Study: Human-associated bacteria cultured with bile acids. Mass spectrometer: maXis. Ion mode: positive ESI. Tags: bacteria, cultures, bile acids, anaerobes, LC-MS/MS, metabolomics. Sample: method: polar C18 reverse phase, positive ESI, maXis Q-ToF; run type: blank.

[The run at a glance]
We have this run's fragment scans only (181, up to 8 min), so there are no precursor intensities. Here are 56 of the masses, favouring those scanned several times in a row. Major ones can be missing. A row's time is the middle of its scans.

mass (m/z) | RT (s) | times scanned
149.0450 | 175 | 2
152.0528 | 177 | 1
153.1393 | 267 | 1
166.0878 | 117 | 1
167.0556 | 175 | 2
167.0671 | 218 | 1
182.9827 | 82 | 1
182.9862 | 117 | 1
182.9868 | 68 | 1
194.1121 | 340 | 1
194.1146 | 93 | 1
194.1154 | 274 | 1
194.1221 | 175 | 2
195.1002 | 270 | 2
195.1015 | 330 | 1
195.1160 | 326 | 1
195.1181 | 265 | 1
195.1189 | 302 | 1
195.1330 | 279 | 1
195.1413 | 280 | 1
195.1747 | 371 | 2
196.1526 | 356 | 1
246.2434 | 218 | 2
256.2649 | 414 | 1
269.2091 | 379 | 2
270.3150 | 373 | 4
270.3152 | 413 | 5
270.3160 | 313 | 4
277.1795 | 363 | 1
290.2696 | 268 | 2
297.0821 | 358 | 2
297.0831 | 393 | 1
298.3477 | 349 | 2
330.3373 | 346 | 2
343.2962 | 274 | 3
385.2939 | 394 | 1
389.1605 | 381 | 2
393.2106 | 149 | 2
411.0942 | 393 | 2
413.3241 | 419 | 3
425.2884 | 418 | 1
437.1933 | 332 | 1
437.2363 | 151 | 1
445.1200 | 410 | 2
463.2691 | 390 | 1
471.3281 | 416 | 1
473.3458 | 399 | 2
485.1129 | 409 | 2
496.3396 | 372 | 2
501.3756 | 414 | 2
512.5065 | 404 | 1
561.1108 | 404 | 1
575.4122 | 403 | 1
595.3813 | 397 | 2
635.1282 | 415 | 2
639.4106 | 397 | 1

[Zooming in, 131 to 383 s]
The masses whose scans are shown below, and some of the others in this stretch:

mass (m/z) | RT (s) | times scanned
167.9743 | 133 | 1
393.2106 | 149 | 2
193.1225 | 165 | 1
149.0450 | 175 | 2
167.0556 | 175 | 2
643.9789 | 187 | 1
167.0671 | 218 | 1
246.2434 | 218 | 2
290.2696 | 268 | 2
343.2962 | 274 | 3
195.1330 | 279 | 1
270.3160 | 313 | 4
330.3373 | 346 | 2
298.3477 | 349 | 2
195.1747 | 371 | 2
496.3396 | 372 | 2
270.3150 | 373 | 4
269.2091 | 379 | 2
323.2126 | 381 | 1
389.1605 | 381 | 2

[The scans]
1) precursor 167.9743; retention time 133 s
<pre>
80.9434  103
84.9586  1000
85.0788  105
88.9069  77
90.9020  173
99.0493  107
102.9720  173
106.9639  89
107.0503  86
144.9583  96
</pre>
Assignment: Reads as inorganic or metal-containing ion. Confidence 0.65.

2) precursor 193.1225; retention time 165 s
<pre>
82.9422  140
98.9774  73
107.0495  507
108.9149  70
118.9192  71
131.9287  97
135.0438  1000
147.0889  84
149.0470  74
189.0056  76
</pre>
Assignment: C12H17O2+; most likely C12H16O2 as [M+H]+. No structure assigned. Confidence 0.70.
Peaks:
  135.0438 C8H7O2+ (C4H10 lost)
  107.0495 C7H7O+ (C5H10O lost)

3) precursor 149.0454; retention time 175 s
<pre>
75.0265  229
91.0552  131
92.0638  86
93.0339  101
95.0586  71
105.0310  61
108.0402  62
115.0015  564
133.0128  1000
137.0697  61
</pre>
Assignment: Ion formula probably C6H13S2+. This scan alone may not settle the call.

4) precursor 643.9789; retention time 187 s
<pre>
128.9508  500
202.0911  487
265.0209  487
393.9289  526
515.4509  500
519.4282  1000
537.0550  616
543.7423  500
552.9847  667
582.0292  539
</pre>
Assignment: Reads as inorganic or metal-containing ion. Confidence 0.65.

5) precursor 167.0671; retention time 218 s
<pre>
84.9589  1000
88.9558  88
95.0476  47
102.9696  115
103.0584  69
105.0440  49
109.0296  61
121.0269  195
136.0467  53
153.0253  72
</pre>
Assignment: Reads as inorganic or metal-containing ion. Confidence 0.80.

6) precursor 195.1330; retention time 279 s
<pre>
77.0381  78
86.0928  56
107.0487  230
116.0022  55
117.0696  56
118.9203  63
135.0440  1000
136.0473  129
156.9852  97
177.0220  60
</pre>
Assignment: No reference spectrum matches. No confident formula.

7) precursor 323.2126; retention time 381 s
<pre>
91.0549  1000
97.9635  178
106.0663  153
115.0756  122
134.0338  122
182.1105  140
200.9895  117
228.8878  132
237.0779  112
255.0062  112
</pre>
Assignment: C21H27N2O+; most likely C21H26N2O as [M+H]+. No structure assigned. Some main peaks are unassigned, so the spectrum may be mixed.

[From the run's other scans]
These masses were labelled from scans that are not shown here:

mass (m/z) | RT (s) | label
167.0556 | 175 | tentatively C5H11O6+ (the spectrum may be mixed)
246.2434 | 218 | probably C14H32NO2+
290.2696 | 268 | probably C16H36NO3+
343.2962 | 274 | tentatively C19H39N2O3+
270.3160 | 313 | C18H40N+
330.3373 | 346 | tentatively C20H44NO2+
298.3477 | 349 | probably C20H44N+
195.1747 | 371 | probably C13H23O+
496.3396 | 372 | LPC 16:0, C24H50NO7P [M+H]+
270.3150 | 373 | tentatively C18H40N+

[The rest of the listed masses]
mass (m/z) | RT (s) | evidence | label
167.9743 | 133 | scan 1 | probably an inorganic or metal-containing ion
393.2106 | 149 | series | likely a PEG-type polymer or detergent, in a series with steps of C2H4O
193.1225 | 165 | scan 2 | probably C12H16O2 [M+H]+
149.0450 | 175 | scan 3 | tentatively C6H13S2+
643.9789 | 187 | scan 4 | probably an inorganic or metal-containing ion
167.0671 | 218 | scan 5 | probably an inorganic or metal-containing ion
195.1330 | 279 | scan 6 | not assigned
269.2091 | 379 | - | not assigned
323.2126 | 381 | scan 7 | probably C21H26N2O [M+H]+ (the spectrum may be mixed)
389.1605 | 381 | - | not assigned